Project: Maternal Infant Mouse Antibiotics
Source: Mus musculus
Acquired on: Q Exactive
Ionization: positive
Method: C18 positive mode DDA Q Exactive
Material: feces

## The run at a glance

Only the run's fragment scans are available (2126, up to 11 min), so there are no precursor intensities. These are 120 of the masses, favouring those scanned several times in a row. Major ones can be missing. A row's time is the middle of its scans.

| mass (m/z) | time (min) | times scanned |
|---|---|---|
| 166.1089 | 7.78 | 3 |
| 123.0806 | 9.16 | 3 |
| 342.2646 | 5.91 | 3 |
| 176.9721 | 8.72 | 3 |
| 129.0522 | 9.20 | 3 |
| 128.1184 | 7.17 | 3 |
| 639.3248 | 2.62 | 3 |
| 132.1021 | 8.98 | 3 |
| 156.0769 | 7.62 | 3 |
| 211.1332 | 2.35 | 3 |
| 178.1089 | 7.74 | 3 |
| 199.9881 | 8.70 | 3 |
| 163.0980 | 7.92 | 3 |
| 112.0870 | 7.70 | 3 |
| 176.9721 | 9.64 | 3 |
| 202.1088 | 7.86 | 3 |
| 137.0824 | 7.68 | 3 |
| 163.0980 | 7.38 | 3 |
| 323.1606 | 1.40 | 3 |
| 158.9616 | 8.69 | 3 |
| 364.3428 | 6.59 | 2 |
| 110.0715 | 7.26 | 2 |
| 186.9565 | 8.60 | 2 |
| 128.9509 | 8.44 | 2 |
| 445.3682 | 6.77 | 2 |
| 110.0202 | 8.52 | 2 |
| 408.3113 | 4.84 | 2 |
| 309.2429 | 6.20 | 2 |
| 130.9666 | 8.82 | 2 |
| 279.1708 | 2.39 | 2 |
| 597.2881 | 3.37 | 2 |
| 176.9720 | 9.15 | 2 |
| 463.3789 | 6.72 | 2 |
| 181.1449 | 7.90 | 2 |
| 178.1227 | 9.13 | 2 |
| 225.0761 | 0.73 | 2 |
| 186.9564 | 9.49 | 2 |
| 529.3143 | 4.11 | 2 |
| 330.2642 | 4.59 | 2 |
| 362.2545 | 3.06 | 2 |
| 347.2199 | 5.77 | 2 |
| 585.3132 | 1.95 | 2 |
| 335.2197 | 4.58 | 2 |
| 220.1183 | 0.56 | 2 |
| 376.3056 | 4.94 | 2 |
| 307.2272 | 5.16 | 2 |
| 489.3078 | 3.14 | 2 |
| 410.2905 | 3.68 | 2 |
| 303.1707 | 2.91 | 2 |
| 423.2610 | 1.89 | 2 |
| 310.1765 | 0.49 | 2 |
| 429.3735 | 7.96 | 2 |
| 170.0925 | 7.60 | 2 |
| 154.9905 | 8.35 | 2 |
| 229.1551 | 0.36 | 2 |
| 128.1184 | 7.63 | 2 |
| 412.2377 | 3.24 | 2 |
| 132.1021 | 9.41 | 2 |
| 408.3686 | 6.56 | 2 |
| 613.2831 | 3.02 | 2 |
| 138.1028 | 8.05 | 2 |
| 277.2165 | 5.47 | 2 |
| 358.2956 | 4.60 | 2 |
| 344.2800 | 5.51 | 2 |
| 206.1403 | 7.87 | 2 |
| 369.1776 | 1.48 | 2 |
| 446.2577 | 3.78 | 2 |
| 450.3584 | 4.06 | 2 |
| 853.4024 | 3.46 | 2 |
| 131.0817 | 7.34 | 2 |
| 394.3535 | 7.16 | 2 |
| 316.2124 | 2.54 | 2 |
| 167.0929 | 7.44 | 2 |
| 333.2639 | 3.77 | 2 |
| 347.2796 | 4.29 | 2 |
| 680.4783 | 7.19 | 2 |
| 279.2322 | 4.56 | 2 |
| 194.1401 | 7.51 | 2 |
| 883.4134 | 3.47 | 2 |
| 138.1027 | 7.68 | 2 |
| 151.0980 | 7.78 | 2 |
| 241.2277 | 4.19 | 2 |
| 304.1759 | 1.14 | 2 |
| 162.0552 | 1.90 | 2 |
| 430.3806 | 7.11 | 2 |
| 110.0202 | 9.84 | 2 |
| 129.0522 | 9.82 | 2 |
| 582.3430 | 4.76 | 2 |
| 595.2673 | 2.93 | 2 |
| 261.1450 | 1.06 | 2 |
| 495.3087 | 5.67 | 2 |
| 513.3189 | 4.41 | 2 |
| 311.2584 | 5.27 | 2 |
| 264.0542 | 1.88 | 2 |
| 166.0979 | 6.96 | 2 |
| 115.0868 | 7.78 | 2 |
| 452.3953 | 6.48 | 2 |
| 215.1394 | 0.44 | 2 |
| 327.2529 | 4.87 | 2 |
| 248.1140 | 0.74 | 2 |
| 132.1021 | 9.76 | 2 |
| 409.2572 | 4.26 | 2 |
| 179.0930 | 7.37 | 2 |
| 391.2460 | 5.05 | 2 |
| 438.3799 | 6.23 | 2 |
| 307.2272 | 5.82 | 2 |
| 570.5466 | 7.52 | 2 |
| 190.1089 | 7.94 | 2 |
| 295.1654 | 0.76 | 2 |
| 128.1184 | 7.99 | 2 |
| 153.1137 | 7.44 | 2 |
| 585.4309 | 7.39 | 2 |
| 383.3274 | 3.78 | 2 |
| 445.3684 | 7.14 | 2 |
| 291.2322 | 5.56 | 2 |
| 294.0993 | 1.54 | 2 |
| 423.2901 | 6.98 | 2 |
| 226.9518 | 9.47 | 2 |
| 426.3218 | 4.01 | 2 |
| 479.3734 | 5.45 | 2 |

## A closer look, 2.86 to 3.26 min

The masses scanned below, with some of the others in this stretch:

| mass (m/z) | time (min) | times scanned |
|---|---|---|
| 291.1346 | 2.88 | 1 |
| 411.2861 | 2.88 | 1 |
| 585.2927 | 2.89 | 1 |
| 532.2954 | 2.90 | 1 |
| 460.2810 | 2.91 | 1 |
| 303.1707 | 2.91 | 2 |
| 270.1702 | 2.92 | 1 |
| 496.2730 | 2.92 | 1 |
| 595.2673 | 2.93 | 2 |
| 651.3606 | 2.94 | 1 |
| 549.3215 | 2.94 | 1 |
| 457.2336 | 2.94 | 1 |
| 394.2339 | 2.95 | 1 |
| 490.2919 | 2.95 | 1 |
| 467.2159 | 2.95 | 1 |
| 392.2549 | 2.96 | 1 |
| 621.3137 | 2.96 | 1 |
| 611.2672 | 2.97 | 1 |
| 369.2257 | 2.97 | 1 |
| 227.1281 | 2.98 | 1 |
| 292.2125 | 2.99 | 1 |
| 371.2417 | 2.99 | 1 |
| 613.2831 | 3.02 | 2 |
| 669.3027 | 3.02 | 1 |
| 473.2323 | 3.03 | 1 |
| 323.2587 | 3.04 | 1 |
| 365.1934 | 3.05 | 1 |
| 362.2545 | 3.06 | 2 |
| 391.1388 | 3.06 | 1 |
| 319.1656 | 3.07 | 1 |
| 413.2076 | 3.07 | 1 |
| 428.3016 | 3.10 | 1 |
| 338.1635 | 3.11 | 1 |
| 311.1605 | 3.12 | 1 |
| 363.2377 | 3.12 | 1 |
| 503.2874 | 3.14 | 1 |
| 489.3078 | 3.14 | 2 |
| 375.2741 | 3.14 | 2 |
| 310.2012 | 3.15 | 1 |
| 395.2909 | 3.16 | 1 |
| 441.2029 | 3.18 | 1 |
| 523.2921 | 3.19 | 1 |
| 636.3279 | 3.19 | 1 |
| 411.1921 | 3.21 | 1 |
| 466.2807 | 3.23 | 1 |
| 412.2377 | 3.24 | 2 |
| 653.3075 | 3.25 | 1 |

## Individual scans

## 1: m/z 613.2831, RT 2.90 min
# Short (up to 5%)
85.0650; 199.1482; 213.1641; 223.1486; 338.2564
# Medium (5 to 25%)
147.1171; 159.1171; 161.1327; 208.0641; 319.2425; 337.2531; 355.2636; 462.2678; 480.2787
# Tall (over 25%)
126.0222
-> Tentatively 3-Sulfocholyltaurine, CC(CCC(=O)NCCS(=O)(=O)O)C1CCC2C3C(O)CC4CC(OS(=O)(=O)O)CCC4(C)C3CC(O)C12C or a related isomer (C26H45NO10S2, [M+NH4]+). Confidence 0.52. Class: Steroids and steroid derivatives.
Assigned peaks:
126.0222 = C2H8NO3S+
147.1171 = C11H15+
159.1171 = C12H15+
161.1327 = C12H17+
199.1482 = C15H19+
208.0641 = C7H14NO4S+
355.2636 = C24H35O2+
Candidates for C26H45NO10S2 [M+NH4]+, with the chance of each:
3-Sulfocholyltaurine, CC(CCC(=O)NCCS(=O)(=O)O)C1CCC2C3C(O)CC4CC(OS(=O)(=O)O)CCC4(C)C3CC(O)C12C 0.25
CC(CCC(=O)NCCS(=O)(=O)O)C1CCC2C3C(OS(=O)(=O)O)CC4CC(O)CCC4(C)C3CC(O)C12C 0.16
something else 0.59

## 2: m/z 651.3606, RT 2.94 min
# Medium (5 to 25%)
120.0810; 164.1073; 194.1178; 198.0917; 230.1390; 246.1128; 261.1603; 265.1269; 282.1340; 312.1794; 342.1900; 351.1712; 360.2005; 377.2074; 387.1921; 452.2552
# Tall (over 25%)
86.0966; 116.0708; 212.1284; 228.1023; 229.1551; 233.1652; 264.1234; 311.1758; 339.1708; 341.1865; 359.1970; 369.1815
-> Ion formula probably C32H51N4O10+. Confidence 0.64.
Assigned peaks:
86.0966 = C5H12N+
116.0708 = C5H10NO2+
120.0810 = C8H10N+
164.1073 = C10H14NO+
194.1178 = C11H16NO2+
198.0917 = C13H12NO+
212.1284 = C11H18NO3+
228.1023 = C14H14NO2+
229.1551 = C11H21N2O3+
230.1390 = C11H20NO4+
233.1652 = C14H21N2O+
246.1128 = C14H16NO3+
261.1603 = C15H21N2O2+
264.1234 = C14H18NO4+
282.1340 = C14H20NO5+
311.1758 = C19H23N2O2+
339.1708 = C20H23N2O3+
341.1865 = C20H25N2O3+
351.1712 = C21H23N2O3+
359.1970 = C20H27N2O4+
369.1815 = C21H25N2O4+
377.2074 = C20H29N2O5+
387.1921 = C21H27N2O5+
452.2552 = C28H36O5+•

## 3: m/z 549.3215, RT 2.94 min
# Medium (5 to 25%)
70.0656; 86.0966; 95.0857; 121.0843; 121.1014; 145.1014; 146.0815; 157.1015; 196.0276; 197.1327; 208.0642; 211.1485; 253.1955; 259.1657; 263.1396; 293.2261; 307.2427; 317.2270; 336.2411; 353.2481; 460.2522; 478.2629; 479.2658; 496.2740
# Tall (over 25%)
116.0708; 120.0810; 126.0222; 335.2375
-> Ion formula probably C26H49N2O8S+. This ion alone may not settle the call. Confidence 0.88.
Assigned peaks:
70.0656 = C4H8N+
86.0966 = C5H12N+
95.0857 = C7H11+
116.0708 = C5H10NO2+
120.0810 = C8H10N+
126.0222 = C2H8NO3S+
145.1014 = C11H13+
146.0815 = C6H12NO3+
157.1015 = C12H13+
196.0276 = C5H10NO5S+
197.1327 = C15H17+
208.0642 = C7H14NO4S+
211.1485 = C16H19+
253.1955 = C19H25+
259.1657 = C12H23N2O4+
263.1396 = C14H19N2O3+
317.2270 = C16H33N2O2S+
460.2522 = C26H38NO4S+
478.2629 = C26H40NO5S+
496.2740 = C26H42NO6S+ (2 H2O + NH3 lost)

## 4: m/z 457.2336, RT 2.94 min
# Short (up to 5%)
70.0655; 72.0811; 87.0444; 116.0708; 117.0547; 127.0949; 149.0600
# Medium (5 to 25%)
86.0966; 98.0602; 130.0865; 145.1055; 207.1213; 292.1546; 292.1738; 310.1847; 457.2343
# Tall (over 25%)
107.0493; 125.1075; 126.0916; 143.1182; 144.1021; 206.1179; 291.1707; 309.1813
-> Ion formula probably C25H33N2O6+. Confidence 0.50.
Assigned peaks:
86.0966 = C5H12N+
98.0602 = C5H8NO+
107.0493 = C7H7O+
116.0708 = C5H10NO2+
125.1075 = C7H13N2+
126.0916 = C7H12NO+
130.0865 = C6H12NO2+
143.1182 = C7H15N2O+
144.1021 = C7H14NO2+
206.1179 = C12H16NO2+
291.1707 = C16H23N2O3+
292.1546 = C16H22NO4+
309.1813 = C16H25N2O4+
457.2343 = precursor
Candidates for C25H32N2O6 [M+H]+, with the chance of each:
O=C(O)CCCN(CCCNC(=O)CCc1ccc(O)cc1)C(=O)CCc1ccc(O)cc1 (in silico) 0.12
something else 0.88

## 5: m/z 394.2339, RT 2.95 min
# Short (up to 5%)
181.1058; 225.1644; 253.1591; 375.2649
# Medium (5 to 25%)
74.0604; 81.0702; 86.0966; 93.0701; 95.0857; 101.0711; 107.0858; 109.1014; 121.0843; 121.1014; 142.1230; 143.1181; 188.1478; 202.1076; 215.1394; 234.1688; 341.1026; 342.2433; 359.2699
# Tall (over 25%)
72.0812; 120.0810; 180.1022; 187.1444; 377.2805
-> Ion C20H32N3O5+, likely [M+H]+ of C20H31N3O5; structure open. Confidence 0.77.
Assigned peaks:
72.0812 = C4H10N+
74.0604 = C3H8NO+
81.0702 = C6H9+
86.0966 = C5H12N+
93.0701 = C7H9+
95.0857 = C7H11+
101.0711 = C4H9N2O+
107.0858 = C8H11+
109.1014 = C8H13+
120.0810 = C8H10N+
142.1230 = C8H16NO+
143.1181 = C7H15N2O+
180.1022 = C10H14NO2+
187.1444 = C9H19N2O2+
202.1076 = C9H16NO4+
215.1394 = C10H19N2O3+
225.1644 = C17H21+
253.1591 = C18H21O+
Candidates for C20H31N3O5 [M+H]+, with the chance of each:
COC(=O)C(Cc1ccccc1)NC(=O)C(CC(C)C)NC(=O)C(N)C(C)O (in silico) 0.06
CCC(C)C(NC(=O)C(N)C(C)O)C(=O)NC(Cc1ccccc1)C(=O)OC (in silico) 0.05
something else 0.89

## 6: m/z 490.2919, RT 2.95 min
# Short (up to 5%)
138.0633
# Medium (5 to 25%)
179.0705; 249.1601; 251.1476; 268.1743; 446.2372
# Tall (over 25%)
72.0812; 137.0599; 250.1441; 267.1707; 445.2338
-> Ion formula probably C26H40N3O6+. Confidence 0.55.
Assigned peaks:
72.0812 = C4H10N+
137.0599 = C8H9O2+
179.0705 = C10H11O3+
249.1601 = C14H21N2O2+
250.1441 = C14H20NO3+
267.1707 = C14H23N2O3+
445.2338 = C24H33N2O6+ (C2H7N lost)

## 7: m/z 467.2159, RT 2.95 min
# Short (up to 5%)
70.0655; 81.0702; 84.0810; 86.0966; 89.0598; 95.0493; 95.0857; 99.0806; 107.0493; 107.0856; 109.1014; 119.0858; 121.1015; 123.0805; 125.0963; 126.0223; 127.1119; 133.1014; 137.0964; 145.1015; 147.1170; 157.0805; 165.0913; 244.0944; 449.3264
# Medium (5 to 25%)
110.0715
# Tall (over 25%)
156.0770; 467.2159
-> Composition C24H32N2NaO6+; not identified further. This ion alone may not settle the call.

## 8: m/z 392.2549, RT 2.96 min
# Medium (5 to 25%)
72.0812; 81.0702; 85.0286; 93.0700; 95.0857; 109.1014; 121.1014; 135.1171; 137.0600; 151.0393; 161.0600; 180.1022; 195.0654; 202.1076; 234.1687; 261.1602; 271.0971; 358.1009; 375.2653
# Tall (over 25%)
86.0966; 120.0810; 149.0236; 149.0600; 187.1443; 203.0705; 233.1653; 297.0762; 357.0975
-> Ion C21H34N3O4+, likely [M+H]+ of C21H33N3O4; structure open. A better scan would help confirm this. Confidence 0.92.
Assigned peaks:
72.0812 = C4H10N+
81.0702 = C6H9+
85.0286 = C4H5O2+
86.0966 = C5H12N+
93.0700 = C7H9+
95.0857 = C7H11+
109.1014 = C8H13+
120.0810 = C8H10N+
135.1171 = C10H15+
137.0600 = C8H9O2+
149.0236 = C8H5O3+
149.0600 = C9H9O2+
151.0393 = C8H7O3+
161.0600 = C10H9O2+
180.1022 = C10H14NO2+
187.1443 = C9H19N2O2+
195.0654 = C10H11O4+
202.1076 = C9H16NO4+
203.0705 = C12H11O3+
233.1653 = C14H21N2O+
261.1602 = C15H21N2O2+
Candidates for C21H33N3O4 [M+H]+, with the chance of each:
Leu-Phe-Leu, CC(C)CC(N)C(=O)NC(Cc1ccccc1)C(=O)NC(CC(C)C)C(=O)O 0.05
Phe-Ile-Leu, CCC(C)C(NC(=O)C(N)Cc1ccccc1)C(=O)NC(CC(C)C)C(=O)O 0.03
Leu-Phe-Ile, CCC(C)C(NC(=O)C(Cc1ccccc1)NC(=O)C(N)CC(C)C)C(=O)O 0.03
Phe-Ile-Ile, CCC(C)C(NC(=O)C(NC(=O)C(N)Cc1ccccc1)C(C)CC)C(=O)O 0.03
Phe-Leu-Ile, CCC(C)C(NC(=O)C(CC(C)C)NC(=O)C(N)Cc1ccccc1)C(=O)O 0.03
something else 0.83

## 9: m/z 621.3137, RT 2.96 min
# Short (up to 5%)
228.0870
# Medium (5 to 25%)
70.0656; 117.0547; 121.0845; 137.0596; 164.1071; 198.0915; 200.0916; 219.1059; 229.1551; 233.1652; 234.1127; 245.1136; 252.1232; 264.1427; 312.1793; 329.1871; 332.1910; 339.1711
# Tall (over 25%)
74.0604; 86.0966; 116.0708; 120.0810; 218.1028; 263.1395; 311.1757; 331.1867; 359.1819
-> Ion C30H45N4O10+, likely [M+H]+ of C30H44N4O10; structure open. Confidence 0.79.
Assigned peaks:
70.0656 = C4H8N+
74.0604 = C3H8NO+
86.0966 = C5H12N+
116.0708 = C5H10NO2+
117.0547 = C5H9O3+
120.0810 = C8H10N+
137.0596 = C8H9O2+
164.1071 = C10H14NO+
198.0915 = C13H12NO+
200.0916 = C9H14NO4+
218.1028 = C9H16NO5+
228.0870 = C10H14NO5+
229.1551 = C11H21N2O3+
233.1652 = C14H21N2O+
234.1127 = C13H16NO3+
245.1136 = C10H17N2O5+
252.1232 = C13H18NO4+
263.1395 = C14H19N2O3+
311.1757 = C19H23N2O2+
329.1871 = C19H25N2O3+
331.1867 = C15H27N2O6+
339.1711 = C20H23N2O3+
359.1819 = C16H27N2O7+

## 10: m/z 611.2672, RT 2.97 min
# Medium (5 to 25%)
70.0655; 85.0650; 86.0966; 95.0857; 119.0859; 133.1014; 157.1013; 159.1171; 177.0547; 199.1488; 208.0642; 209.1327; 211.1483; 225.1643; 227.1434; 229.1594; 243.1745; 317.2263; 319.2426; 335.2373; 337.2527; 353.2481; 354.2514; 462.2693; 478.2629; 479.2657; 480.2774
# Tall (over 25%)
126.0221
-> Ion C26H47N2O10S2+, likely [M+NH4]+ of C26H43NO10S2; structure open. Confidence 0.78.
Assigned peaks:
70.0655 = C4H8N+
85.0650 = C5H9O+
86.0966 = C5H12N+
95.0857 = C7H11+
119.0859 = C9H11+
126.0221 = C2H8NO3S+
133.1014 = C10H13+
157.1013 = C12H13+
159.1171 = C12H15+
177.0547 = C10H9O3+
199.1488 = C15H19+
208.0642 = C7H14NO4S+
211.1483 = C16H19+
225.1643 = C17H21+
227.1434 = C16H19O+
229.1594 = C16H21O+
243.1745 = C17H23O+
462.2693 = C22H40NO9+
Candidates for C26H43NO10S2 [M+NH4]+, with the chance of each:
CC(CCC(=O)NCCS(=O)(=O)O)C1CCC2C3C(O)C=C4CC(OS(=O)(=O)O)CCC4(C)C3CC(O)C12C 0.14
CC(CCC(=O)NCCS(=O)(=O)O)C1CCC2C3C(OS(=O)(=O)O)CC4CC(=O)CCC4(C)C3CC(O)C12C (in silico) 0.06
CC(CCC(=O)NCCS(=O)(=O)O)C1CCC2C3C(O)CC4CC(=O)CCC4(C)C3CC(OS(=O)(=O)O)C12C (in silico) 0.03
something else 0.77

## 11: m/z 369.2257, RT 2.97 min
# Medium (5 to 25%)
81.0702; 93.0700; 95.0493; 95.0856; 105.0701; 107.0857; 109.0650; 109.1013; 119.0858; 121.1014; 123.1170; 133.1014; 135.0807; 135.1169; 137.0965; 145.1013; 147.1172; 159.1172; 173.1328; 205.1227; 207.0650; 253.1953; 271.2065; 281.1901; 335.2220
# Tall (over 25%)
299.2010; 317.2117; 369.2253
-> Small ions: 173.1328 C13H17+, 159.1172 C12H15+, 147.1172 C11H15+, 145.1013 C11H13+, 137.0965 C9H13O+, 135.1169 C10H15+, 135.0807 C9H11O+, 133.1014 C10H13+, 123.1170 C9H15+, 119.0858 C9H11+, 109.1013 C8H13+, 109.0650 C7H9O+, 107.0857 C8H11+, 105.0701 C8H9+, 95.0856 C7H11+, 95.0493 C6H7O+, 93.0700 C7H9+, 81.0702 C6H9+.

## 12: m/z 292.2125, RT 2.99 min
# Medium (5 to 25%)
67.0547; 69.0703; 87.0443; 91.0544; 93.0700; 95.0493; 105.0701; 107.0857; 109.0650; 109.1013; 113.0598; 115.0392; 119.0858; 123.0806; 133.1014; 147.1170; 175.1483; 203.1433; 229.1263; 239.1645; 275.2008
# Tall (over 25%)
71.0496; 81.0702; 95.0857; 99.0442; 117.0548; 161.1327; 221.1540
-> Tentatively the lipid FA 14:1;O3 (C14H26O5, [M+NH4]+). Confidence 0.70.
Assigned peaks:
67.0547 = C5H7+
69.0703 = C5H9+
71.0496 = C4H7O+
81.0702 = C6H9+
87.0443 = C4H7O2+
91.0544 = C7H7+
93.0700 = C7H9+
95.0493 = C6H7O+
95.0857 = C7H11+
99.0442 = C5H7O2+
105.0701 = C8H9+
107.0857 = C8H11+
109.0650 = C7H9O+
109.1013 = C8H13+
113.0598 = C6H9O2+
115.0392 = C5H7O3+
117.0548 = C5H9O3+
119.0858 = C9H11+
123.0806 = C8H11O+
133.1014 = C10H13+
147.1170 = C11H15+
161.1327 = C12H17+
175.1483 = C13H19+
203.1433 = C14H19O+
221.1540 = C14H21O2+
239.1645 = C14H23O3+ (2 H2O + NH3 lost)

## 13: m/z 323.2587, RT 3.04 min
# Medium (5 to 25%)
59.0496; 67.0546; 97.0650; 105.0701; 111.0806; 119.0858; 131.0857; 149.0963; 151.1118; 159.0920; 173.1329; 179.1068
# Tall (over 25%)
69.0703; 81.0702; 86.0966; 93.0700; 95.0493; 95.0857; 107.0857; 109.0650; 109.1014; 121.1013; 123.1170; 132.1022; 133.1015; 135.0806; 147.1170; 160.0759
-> Small ions: 151.1118 C10H15O+, 149.0963 C10H13O+, 147.1170 C11H15+, 135.0806 C9H11O+, 133.1015 C10H13+, 123.1170 C9H15+, 119.0858 C9H11+, 111.0806 C7H11O+, 109.1014 C8H13+, 109.0650 C7H9O+, 107.0857 C8H11+, 105.0701 C8H9+, 97.0650 C6H9O+, 95.0857 C7H11+, 95.0493 C6H7O+, 93.0700 C7H9+, 86.0966 C5H12N+, 81.0702 C6H9+, 69.0703 C5H9+, 67.0546 C5H7+, 59.0496 C3H7O+. Commonly read as 86.0966 (leucine or isoleucine immonium), though other structures fit.

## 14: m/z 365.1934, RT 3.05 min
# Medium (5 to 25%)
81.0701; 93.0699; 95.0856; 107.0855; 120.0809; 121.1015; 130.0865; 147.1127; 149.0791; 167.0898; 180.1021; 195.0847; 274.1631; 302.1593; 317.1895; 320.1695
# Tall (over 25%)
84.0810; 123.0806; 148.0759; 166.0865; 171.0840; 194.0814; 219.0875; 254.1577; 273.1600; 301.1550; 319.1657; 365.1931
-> Precursor loses CH4S to 317.1895. Small ions: 166.0865 C9H12NO2+, 147.1127 C6H15N2O2+, 130.0865 C6H12NO2+, 123.0806 C8H11O+, 120.0809 C8H10N+, 107.0855 C8H11+, 95.0856 C7H11+, 93.0699 C7H9+, 84.0810 C5H10N+, 81.0701 C6H9+. Commonly read as 84.0810 (lysine or pipecolate immonium), though other structures fit. Candidate ion formulas, none certain: C16H33N2O3S2+ 0.43.

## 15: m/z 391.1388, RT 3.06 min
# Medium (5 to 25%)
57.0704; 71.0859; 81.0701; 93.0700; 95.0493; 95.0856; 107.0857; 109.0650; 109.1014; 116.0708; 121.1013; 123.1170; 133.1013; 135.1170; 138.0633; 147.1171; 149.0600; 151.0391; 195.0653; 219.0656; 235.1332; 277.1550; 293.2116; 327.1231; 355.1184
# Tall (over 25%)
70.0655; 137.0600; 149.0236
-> Precursor loses 2 H2O to 355.1184, CH2O2 + H2O to 327.1231. Small ions: 147.1171 C11H15+, 137.0600 C8H9O2+, 135.1170 C10H15+, 133.1013 C10H13+, 123.1170 C9H15+, 116.0708 C5H10NO2+, 109.1014 C8H13+, 109.0650 C7H9O+, 107.0857 C8H11+, 95.0856 C7H11+, 95.0493 C6H7O+, 93.0700 C7H9+, 81.0701 C6H9+, 71.0859 C5H11+, 70.0655 C4H8N+, 57.0704 C4H9+. Commonly read as 70.0655 (proline immonium), though other structures fit.

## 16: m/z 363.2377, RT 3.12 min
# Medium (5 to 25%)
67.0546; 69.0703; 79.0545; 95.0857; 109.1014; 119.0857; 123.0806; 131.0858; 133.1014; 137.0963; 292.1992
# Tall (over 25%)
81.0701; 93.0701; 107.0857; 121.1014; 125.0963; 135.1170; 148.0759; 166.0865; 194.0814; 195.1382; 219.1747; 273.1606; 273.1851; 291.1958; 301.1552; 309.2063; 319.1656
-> Ion C18H35O7+, likely [M+H]+ of C18H34O7; structure open. Confidence 0.92.
Assigned peaks:
67.0546 = C5H7+
69.0703 = C5H9+
79.0545 = C6H7+
81.0701 = C6H9+
93.0701 = C7H9+
95.0857 = C7H11+
107.0857 = C8H11+
109.1014 = C8H13+
119.0857 = C9H11+
123.0806 = C8H11O+
125.0963 = C8H13O+
131.0858 = C10H11+
133.1014 = C10H13+
135.1170 = C10H15+
137.0963 = C9H13O+
195.1382 = C12H19O2+
219.1747 = C15H23O+
273.1851 = C18H25O2+
291.1958 = C18H27O3+
309.2063 = C18H29O4+ (3 H2O lost)

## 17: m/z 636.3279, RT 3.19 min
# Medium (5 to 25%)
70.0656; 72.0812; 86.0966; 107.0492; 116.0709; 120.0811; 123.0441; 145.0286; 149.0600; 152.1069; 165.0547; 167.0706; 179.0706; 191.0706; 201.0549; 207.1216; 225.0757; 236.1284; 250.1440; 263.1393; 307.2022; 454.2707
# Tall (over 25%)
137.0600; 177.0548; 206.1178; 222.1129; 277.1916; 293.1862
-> Small ions: 167.0706 C9H11O3+, 152.1069 C9H14NO+, 137.0600 C8H9O2+, 123.0441 C7H7O2+, 120.0811 C8H10N+, 116.0709 C5H10NO2+, 107.0492 C7H7O+, 86.0966 C5H12N+, 72.0812 C4H10N+, 70.0656 C4H8N+. Commonly read as 120.0811 (phenylalanine immonium), 86.0966 (leucine or isoleucine immonium), though other structures fit.

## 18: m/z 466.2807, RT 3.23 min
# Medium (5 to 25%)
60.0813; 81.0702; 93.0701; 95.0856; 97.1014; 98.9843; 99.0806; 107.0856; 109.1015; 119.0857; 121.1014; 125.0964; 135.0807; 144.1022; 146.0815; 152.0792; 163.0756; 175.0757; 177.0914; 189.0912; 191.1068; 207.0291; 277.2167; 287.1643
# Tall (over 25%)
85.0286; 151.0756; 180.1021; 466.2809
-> Ion formula probably C25H40NO7+. Confidence 0.77.
Assigned peaks:
60.0813 = C3H10N+
81.0702 = C6H9+
85.0286 = C4H5O2+
93.0701 = C7H9+
95.0856 = C7H11+
97.1014 = C7H13+
99.0806 = C6H11O+
107.0856 = C8H11+
109.1015 = C8H13+
119.0857 = C9H11+
125.0964 = C8H13O+
135.0807 = C9H11O+
144.1022 = C7H14NO2+
146.0815 = C6H12NO3+
151.0756 = C9H11O2+
163.0756 = C10H11O2+
175.0757 = C11H11O2+
177.0914 = C11H13O2+
180.1021 = C10H14NO2+
189.0912 = C12H13O2+
191.1068 = C12H15O2+
207.0291 = C10H7O5+
277.2167 = C18H29O2+
287.1643 = C18H23O3+
466.2809 = precursor

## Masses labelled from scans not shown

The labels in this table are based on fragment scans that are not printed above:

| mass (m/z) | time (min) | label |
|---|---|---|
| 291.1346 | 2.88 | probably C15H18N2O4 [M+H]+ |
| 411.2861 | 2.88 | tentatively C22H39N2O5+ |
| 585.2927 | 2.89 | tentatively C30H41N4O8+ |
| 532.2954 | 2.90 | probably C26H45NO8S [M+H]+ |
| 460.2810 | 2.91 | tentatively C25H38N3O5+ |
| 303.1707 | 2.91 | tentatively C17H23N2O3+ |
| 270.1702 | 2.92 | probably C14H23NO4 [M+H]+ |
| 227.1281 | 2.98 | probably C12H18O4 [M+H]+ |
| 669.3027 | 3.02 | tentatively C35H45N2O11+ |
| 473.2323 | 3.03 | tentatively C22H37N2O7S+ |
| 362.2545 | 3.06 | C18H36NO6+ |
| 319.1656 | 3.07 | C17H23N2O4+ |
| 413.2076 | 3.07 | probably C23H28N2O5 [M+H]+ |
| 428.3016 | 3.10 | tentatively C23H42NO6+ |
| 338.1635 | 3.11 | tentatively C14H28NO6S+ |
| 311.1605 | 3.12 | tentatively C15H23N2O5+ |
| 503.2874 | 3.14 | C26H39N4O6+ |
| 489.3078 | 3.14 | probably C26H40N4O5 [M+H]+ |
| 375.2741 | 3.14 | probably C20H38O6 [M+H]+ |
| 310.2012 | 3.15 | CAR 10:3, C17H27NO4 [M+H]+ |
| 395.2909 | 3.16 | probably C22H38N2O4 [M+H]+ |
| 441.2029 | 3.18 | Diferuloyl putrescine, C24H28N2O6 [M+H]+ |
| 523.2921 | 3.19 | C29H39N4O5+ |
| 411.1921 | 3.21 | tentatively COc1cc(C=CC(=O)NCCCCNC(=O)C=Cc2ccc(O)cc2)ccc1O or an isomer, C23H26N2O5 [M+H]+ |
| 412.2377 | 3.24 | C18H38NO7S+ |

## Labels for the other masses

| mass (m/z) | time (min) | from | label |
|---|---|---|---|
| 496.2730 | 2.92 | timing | probably [M+H-2H2O]+ of the molecule that gives 532.2954 (C26H45NO8S) |
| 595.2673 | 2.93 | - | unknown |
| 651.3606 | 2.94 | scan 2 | tentatively C32H51N4O10+ |
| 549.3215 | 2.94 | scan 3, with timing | probably [M+NH4]+ of the molecule that gives 532.2954 (C26H45NO8S) |
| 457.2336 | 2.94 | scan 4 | tentatively C25H33N2O6+ |
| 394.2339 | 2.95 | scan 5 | probably C20H31N3O5 [M+H]+ |
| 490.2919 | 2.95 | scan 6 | tentatively C26H40N3O6+ |
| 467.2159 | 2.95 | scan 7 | probably C24H32N2NaO6+ |
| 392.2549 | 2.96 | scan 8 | probably C21H33N3O4 [M+H]+ |
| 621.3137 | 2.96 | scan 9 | probably C30H44N4O10 [M+H]+ |
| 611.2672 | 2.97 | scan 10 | probably C26H43NO10S2 [M+NH4]+ |
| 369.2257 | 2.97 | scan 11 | unknown |
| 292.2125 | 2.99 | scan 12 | tentatively FA 14:1;O3, C14H26O5 [M+NH4]+ |
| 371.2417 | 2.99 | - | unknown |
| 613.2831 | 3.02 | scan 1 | tentatively 3-Sulfocholyltaurine or an isomer, C26H45NO10S2 [M+NH4]+ |
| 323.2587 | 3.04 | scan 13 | unknown |
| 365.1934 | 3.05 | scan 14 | unknown |
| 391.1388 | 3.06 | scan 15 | unknown |
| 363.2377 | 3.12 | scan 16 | probably C18H34O7 [M+H]+ |
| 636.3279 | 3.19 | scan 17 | unknown |
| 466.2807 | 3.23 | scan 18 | tentatively C25H40NO7+ |
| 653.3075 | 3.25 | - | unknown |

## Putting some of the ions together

- At 2.90 min, 3 masses probably come from one molecule, C26H45NO8S: 532.2954 [M+H]+, 549.3215 [M+NH4]+ and 496.2730 [M+H-2H2O]+.